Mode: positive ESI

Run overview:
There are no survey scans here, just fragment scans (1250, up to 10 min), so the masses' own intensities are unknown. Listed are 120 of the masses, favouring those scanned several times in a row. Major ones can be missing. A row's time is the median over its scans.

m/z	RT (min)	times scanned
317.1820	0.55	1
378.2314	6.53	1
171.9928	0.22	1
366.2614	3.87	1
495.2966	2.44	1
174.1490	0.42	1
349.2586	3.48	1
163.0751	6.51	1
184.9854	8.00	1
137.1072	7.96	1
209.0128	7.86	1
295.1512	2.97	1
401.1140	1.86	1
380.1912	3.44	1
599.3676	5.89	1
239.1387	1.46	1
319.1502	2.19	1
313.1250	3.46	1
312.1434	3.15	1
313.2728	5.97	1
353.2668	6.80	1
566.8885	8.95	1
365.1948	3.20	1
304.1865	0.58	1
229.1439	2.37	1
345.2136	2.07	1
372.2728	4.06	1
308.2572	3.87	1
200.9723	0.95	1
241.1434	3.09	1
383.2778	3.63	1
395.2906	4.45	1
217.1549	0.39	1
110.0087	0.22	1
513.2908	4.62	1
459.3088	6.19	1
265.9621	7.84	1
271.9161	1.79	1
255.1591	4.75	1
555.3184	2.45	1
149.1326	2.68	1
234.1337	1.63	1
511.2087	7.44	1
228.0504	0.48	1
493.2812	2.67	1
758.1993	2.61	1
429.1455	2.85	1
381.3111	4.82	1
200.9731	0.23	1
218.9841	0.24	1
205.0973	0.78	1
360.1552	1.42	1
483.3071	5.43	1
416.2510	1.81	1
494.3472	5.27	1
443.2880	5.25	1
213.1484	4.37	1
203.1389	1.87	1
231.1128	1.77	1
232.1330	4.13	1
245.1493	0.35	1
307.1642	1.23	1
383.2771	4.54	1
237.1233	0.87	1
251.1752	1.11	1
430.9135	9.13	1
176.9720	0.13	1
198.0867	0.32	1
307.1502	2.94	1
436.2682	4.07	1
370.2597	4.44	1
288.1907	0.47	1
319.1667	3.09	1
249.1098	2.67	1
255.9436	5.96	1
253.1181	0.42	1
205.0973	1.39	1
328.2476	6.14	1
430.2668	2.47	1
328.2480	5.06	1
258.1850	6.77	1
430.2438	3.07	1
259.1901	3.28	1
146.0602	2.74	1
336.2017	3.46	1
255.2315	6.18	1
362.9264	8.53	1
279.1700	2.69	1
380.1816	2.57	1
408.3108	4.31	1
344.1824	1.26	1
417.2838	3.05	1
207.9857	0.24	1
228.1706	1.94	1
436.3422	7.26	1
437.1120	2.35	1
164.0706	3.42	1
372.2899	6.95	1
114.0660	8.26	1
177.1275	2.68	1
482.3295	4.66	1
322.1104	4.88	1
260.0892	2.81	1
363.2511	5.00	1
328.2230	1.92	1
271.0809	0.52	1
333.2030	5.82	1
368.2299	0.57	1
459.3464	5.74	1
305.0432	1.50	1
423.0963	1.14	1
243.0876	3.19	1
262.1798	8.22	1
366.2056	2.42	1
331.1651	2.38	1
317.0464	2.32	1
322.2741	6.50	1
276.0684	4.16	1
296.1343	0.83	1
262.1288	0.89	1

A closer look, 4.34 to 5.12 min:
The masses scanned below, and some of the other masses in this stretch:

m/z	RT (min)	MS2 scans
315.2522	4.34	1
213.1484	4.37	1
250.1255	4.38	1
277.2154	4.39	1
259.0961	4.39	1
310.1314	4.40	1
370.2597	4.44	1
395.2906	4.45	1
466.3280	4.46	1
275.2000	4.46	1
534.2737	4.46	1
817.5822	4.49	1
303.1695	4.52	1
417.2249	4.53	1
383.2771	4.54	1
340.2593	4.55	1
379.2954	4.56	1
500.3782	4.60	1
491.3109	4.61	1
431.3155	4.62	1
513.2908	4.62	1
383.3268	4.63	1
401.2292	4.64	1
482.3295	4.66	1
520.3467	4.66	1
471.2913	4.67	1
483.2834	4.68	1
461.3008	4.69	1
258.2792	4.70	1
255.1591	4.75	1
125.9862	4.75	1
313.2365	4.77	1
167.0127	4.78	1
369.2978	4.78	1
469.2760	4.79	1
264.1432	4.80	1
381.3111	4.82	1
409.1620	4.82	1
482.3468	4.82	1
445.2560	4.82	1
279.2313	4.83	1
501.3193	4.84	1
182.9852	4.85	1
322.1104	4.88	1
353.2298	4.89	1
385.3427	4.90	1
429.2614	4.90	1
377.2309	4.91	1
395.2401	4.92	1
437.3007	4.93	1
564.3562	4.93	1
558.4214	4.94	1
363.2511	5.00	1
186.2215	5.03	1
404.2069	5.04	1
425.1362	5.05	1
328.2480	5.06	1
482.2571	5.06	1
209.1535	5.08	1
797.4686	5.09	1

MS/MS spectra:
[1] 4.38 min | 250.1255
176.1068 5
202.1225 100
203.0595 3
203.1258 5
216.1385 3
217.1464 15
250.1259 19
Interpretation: Formula candidates: C14H20NOS+ 0.85. The first would be C14H19NOS as [M+H]+. If C14H20NOS+: fragment formulas: 202.1225 C13H16NO+, 176.1068 C11H14NO+. Neutral losses: CH4S to 202.1225.

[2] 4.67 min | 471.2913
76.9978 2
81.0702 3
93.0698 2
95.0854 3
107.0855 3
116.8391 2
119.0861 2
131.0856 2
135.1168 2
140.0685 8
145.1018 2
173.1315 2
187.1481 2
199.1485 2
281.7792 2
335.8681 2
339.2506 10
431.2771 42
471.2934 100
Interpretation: Neutral losses: C5H8O4 to 339.2506. By mass alone: 119.0861 C9H11+, 107.0855 C8H11+, 95.0854 C7H11+, 93.0698 C7H9+, 81.0702 C6H9+.

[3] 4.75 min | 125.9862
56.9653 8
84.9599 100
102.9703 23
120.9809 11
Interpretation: Reads as calcium adduct ion (CaC3H4NO2+). Confidence 0.65.

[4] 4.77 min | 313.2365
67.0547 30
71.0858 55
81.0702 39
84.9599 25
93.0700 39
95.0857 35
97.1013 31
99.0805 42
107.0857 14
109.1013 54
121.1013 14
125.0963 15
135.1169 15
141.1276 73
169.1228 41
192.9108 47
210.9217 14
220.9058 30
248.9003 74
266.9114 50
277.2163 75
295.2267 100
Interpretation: Best ion formula, uncertain: C18H33O4+. Confidence 0.72.
Annotated peaks: 67.0547 C5H7+; 71.0858 C5H11+; 81.0702 C6H9+; 93.0700 C7H9+; 95.0857 C7H11+; 97.1013 C7H13+; 99.0805 C6H11O+; 107.0857 C8H11+; 109.1013 C8H13+; 121.1013 C9H13+; 125.0963 C8H13O+; 135.1169 C10H15+; 141.1276 C9H17O+; 169.1228 C10H17O2+; 277.2163 C18H29O2+; 295.2267 C18H31O3+
Candidates for C18H32O4 [M+H]+, with the chance of each: CCCCCC(=O)CCCC(=O)CCCCCCCC(=O)O (in silico), p=0.09; something else, p=0.91

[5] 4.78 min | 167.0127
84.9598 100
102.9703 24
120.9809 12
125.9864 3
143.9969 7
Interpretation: Reads as inorganic or metal-containing ion. Confidence 0.80.

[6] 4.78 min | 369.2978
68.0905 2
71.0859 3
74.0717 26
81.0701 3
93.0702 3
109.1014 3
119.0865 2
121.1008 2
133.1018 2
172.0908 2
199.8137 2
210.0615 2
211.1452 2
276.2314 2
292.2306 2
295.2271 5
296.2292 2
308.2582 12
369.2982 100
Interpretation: By mass alone: 133.1018 C10H13+, 121.1008 C9H13+, 109.1014 C8H13+, 93.0702 C7H9+, 81.0701 C6H9+, 74.0717 C2H8N3+, 71.0859 C5H11+.

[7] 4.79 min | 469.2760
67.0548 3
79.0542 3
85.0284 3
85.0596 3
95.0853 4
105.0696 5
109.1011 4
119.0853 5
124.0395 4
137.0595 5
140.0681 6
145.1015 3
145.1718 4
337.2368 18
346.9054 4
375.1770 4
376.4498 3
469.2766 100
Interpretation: Neutral losses: C12H20O10 to 145.1718. By mass alone: 145.1015 C11H13+, 124.0395 C6H6NO2+, 119.0853 C9H11+, 109.1011 C8H13+, 105.0696 C8H9+, 95.0853 C7H11+, 85.0284 C4H5O2+, 79.0542 C6H7+, 67.0548 C5H7+.

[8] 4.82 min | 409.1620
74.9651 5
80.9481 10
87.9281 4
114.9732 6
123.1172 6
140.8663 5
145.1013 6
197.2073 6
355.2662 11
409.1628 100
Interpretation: The ion is C22H26NaO6+. Another ion of the same compound would help confirm this.

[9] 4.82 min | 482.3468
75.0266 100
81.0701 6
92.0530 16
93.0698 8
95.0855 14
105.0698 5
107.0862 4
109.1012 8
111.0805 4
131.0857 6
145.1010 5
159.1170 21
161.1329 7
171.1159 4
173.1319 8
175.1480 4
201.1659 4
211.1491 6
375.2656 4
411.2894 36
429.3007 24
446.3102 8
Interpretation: The ion is C27H48NO6+. This scan alone may not settle the call. Some main peaks are unassigned, so the spectrum may be mixed.

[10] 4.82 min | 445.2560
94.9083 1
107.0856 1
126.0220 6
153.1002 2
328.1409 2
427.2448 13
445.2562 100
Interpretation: Best ion formula, uncertain: C24H38NaO6+. Confidence 0.75.
Annotated peaks: 107.0856 C8H11+; 427.2448 C24H36NaO5+; 445.2562 C24H38NaO6+ (precursor)

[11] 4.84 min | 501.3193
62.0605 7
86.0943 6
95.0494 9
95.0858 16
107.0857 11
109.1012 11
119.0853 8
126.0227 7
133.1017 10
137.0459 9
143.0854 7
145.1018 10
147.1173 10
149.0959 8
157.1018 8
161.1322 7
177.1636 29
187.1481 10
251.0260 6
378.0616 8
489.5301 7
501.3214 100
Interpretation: Best ion formula, uncertain: C30H45O6+. Confidence 0.75.
Annotated peaks: 95.0494 C6H7O+; 95.0858 C7H11+; 107.0857 C8H11+; 109.1012 C8H13+; 119.0853 C9H11+; 133.1017 C10H13+; 143.0854 C11H11+; 145.1018 C11H13+; 147.1173 C11H15+; 149.0959 C10H13O+; 157.1018 C12H13+; 161.1322 C12H17+; 177.1636 C13H21+; 187.1481 C14H19+; 501.3214 C30H45O6+ (precursor)

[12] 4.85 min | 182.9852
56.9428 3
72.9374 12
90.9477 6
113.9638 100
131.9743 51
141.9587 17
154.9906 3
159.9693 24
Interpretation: Reads as inorganic or metal-containing ion. Confidence 0.80.

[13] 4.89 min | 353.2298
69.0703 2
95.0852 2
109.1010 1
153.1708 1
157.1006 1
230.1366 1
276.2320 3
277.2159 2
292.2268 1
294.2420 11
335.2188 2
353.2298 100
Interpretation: Best ion formula, uncertain: C18H34NaO5+. This scan alone may not settle the call.

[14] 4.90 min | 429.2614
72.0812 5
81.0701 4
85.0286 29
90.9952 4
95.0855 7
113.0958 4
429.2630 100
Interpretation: Likely formula C24H38O5 ([M+Na]+, ion C24H38NaO5+). This scan alone may not settle the call. Confidence 0.76.
Annotated peaks: 81.0701 C6H9+; 85.0286 C4H5O2+; 95.0855 C7H11+; 113.0958 C7H13O+; 429.2630 C24H38NaO5+ (precursor)
Candidates for C24H38O5 [M+Na]+, with the chance of each: 3-alpha-7-beta-12-keto, CC(CCC(=O)O)C1CCC2C3C(O)CC4CC(O)CCC4(C)C3CC(=O)C12C, p=0.12; something else, p=0.88

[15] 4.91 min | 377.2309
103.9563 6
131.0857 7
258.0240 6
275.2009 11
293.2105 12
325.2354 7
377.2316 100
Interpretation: Best ion formula, uncertain: C22H33O5+. This scan alone may not settle the call. Confidence 0.79.
Annotated peaks: 131.0857 C10H11+; 275.2009 C18H27O2+; 293.2105 C18H29O3+; 377.2316 C22H33O5+ (precursor)

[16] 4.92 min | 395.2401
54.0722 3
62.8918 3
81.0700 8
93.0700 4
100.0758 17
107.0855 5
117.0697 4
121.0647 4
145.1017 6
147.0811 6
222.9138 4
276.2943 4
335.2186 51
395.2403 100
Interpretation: Best ion formula, uncertain: C20H36NaO6+. Confidence 0.74.
Annotated peaks: 81.0700 C6H9+; 93.0700 C7H9+; 107.0855 C8H11+; 117.0697 C9H9+; 121.0647 C8H9O+; 145.1017 C11H13+; 147.0811 C10H11O+; 335.2186 C18H32NaO4+; 395.2403 C20H36NaO6+ (precursor)

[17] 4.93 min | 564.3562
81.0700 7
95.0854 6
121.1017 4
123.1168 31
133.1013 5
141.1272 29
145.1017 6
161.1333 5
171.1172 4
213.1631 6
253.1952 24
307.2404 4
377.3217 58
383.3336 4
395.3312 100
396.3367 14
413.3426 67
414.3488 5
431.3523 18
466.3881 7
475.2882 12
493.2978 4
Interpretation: Likely formula C28H50O8S ([M+NH4]+, ion C28H54NO8S+).

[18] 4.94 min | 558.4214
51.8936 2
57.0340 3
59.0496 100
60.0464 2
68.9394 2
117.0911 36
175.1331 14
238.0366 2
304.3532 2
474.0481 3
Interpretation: [M+NH4]+ of C27H56O10, probably PPG (9), CC(O)COC(C)COC(C)COC(C)COC(C)COC(C)COC(C)COC(C)COC(C)CO. Confidence 0.77. Likely class: Organooxygen compounds.
Annotated peaks: 59.0496 C3H7O+; 117.0911 C6H13O2+; 175.1331 C9H19O3+
Candidates for C27H56O10 [M+NH4]+, with the chance of each: PPG (9), CC(O)COC(C)COC(C)COC(C)COC(C)COC(C)COC(C)COC(C)COC(C)CO, p=0.77; something else, p=0.23

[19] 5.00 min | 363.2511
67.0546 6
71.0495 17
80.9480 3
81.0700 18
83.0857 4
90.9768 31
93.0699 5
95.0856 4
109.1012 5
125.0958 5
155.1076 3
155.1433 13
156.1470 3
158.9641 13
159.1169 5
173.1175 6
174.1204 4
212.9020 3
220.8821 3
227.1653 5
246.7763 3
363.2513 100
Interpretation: Best ion formula, uncertain: C22H35O4+. Possibly formed in the source. Confidence 0.85.
Annotated peaks: 67.0546 C5H7+; 71.0495 C4H7O+; 81.0700 C6H9+; 83.0857 C6H11+; 93.0699 C7H9+; 95.0856 C7H11+; 109.1012 C8H13+; 125.0958 C8H13O+; 155.1076 C9H15O2+; 155.1433 C10H19O+; 159.1169 C12H15+; 173.1175 C9H17O3+; 227.1653 C13H23O3+; 363.2513 C22H35O4+ (precursor)

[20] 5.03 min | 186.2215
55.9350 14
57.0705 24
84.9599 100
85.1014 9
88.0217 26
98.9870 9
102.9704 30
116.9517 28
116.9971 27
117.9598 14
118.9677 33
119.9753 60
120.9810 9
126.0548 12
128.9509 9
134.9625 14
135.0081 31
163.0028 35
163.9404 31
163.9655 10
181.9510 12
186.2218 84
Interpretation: The ion is C12H28N+. Some main peaks are unassigned, so the spectrum may be mixed.

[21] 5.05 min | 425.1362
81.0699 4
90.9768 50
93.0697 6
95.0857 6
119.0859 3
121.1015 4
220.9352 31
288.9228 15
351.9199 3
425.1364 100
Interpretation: The ion is C22H26KO6+. Another ion of the same compound would help confirm this.

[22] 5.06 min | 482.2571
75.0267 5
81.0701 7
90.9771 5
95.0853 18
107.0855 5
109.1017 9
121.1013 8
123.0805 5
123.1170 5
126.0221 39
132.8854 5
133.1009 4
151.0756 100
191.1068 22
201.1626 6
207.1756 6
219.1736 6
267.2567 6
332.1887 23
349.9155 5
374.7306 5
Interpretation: Likely formula C25H39NO6S ([M+H]+, ion C25H40NO6S+). Confidence 0.87.
Annotated peaks: 75.0267 C3H7S+; 81.0701 C6H9+; 95.0853 C7H11+; 107.0855 C8H11+; 109.1017 C8H13+; 121.1013 C9H13+; 123.0805 C8H11O+; 123.1170 C9H15+; 126.0221 C2H8NO3S+; 133.1009 C10H13+; 151.0756 C9H11O2+; 191.1068 C12H15O2+; 219.1736 C15H23O+; 332.1887 C16H30NO4S+
Candidates for C25H39NO6S [M+H]+, with the chance of each: CC(=CCCC1(C)CCc2cc(O)c(C)c(C)c2O1)CCCC(C)C(=O)NCCS(=O)(=O)O (in silico), p=0.16; something else, p=0.84

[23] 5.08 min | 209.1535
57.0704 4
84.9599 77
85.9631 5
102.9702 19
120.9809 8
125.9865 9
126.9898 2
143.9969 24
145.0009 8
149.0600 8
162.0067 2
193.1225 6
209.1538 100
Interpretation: The ion is C13H21O2+. Another ion of the same compound would help confirm this. Some main peaks are unassigned, so the spectrum may be mixed.

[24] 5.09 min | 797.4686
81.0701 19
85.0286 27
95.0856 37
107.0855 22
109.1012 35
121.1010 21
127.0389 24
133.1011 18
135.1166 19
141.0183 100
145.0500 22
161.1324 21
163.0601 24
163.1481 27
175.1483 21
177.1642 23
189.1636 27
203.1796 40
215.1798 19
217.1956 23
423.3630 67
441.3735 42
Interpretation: [M+H]+ of C42H68O14; a weak lead is Soyasaponin III, CC1(C)CC(O)C2(C)CCC3(C)C(=CCC4C5(C)CCC(OC6OC(C(=O)O)C(O)C(O)C6OC6OC(CO)C(O)C(O)C6O)C(C)(CO)C5CCC43C)C2C1 or something close to it. Confidence 0.52.
Annotated peaks: 81.0701 C6H9+; 85.0286 C4H5O2+; 95.0856 C7H11+; 107.0855 C8H11+; 109.1012 C8H13+; 121.1010 C9H13+; 127.0389 C6H7O3+; 133.1011 C10H13+; 135.1166 C10H15+; 141.0183 C6H5O4+; 145.0500 C6H9O4+; 161.1324 C12H17+; 163.0601 C6H11O5+; 163.1481 C12H19+; 175.1483 C13H19+; 177.1642 C13H21+; 189.1636 C14H21+; 203.1796 C15H23+; 215.1798 C16H23+; 217.1956 C16H25+; 423.3630 C30H47O+; 441.3735 C30H49O2+
Candidates for C42H68O14 [M+H]+, with the chance of each: Soyasaponin III, CC1(C)CC(O)C2(C)CCC3(C)C(=CCC4C5(C)CCC(OC6OC(C(=O)O)C(O)C(O)C6OC6OC(CO)C(O)C(O)C6O)C(C)(CO)C5CCC43C)C2C1, p=0.29; something else, p=0.71

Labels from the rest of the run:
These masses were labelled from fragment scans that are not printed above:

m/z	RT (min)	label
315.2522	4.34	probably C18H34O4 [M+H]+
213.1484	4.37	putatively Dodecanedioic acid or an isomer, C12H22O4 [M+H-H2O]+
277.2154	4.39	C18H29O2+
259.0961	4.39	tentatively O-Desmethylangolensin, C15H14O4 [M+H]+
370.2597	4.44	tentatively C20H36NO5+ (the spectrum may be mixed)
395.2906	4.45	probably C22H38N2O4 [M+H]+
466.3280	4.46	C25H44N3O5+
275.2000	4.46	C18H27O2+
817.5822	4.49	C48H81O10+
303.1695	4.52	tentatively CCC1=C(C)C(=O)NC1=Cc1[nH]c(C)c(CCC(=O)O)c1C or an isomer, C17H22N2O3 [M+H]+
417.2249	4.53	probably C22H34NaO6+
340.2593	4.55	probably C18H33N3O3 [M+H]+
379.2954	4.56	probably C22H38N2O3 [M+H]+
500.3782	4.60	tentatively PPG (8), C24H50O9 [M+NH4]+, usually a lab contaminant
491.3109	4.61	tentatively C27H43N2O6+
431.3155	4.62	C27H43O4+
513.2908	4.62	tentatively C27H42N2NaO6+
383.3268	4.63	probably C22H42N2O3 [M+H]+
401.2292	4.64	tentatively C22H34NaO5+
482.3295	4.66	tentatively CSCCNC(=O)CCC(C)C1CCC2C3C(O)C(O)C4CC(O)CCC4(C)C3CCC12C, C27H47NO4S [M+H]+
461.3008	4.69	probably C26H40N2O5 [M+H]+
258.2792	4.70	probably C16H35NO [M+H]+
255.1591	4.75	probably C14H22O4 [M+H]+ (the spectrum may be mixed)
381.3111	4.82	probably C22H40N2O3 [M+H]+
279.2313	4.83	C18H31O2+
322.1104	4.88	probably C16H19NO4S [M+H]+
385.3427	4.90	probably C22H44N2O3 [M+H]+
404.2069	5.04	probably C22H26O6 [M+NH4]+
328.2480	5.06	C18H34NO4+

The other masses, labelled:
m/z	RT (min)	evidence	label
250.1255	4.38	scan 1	no label
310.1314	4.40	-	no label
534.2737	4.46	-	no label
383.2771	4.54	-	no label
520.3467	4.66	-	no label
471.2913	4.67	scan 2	no label
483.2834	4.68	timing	probably [M+Na]+ of the molecule that gives 461.3008 (C26H40N2O5)
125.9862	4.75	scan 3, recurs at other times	probably a calcium adduct ion (perhaps background, or a peak's tail)
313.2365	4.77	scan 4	tentatively C18H33O4+
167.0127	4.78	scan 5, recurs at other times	probably an inorganic or metal-containing ion (perhaps background, or a peak's tail)
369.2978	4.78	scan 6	no label
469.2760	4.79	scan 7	no label
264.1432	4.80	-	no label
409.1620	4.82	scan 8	probably C22H26NaO6+
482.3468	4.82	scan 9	probably C27H48NO6+ (the spectrum may be mixed)
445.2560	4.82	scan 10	tentatively C24H38NaO6+
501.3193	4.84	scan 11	tentatively C30H45O6+
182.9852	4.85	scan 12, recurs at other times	probably an inorganic or metal-containing ion (perhaps background, or a peak's tail)
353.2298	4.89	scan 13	tentatively C18H34NaO5+
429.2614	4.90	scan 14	probably C24H38O5 [M+Na]+
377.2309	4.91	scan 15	tentatively C22H33O5+
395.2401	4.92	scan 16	tentatively C20H36NaO6+
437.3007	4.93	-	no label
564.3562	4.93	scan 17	probably C28H50O8S [M+NH4]+
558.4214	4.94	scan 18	likely PPG (9), C27H56O10 [M+NH4]+, usually a lab contaminant
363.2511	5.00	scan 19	tentatively C22H35O4+
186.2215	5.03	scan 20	probably C12H28N+ (the spectrum may be mixed)
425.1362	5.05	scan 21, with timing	probably [M+K]+ of the molecule that gives 404.2069 (C22H26O6)
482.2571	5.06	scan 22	probably C25H39NO6S [M+H]+
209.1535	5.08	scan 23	probably C13H21O2+ (the spectrum may be mixed)
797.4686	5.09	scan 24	tentatively Soyasaponin III or an isomer, C42H68O14 [M+H]+

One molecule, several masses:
- At 4.69 min, 2 masses probably come from one molecule, C26H40N2O5: 461.3008 [M+H]+ and 483.2834 [M+Na]+.
- At 5.04 min, 2 masses probably come from one molecule, C22H26O6: 404.2069 [M+NH4]+ and 425.1362 [M+K]+.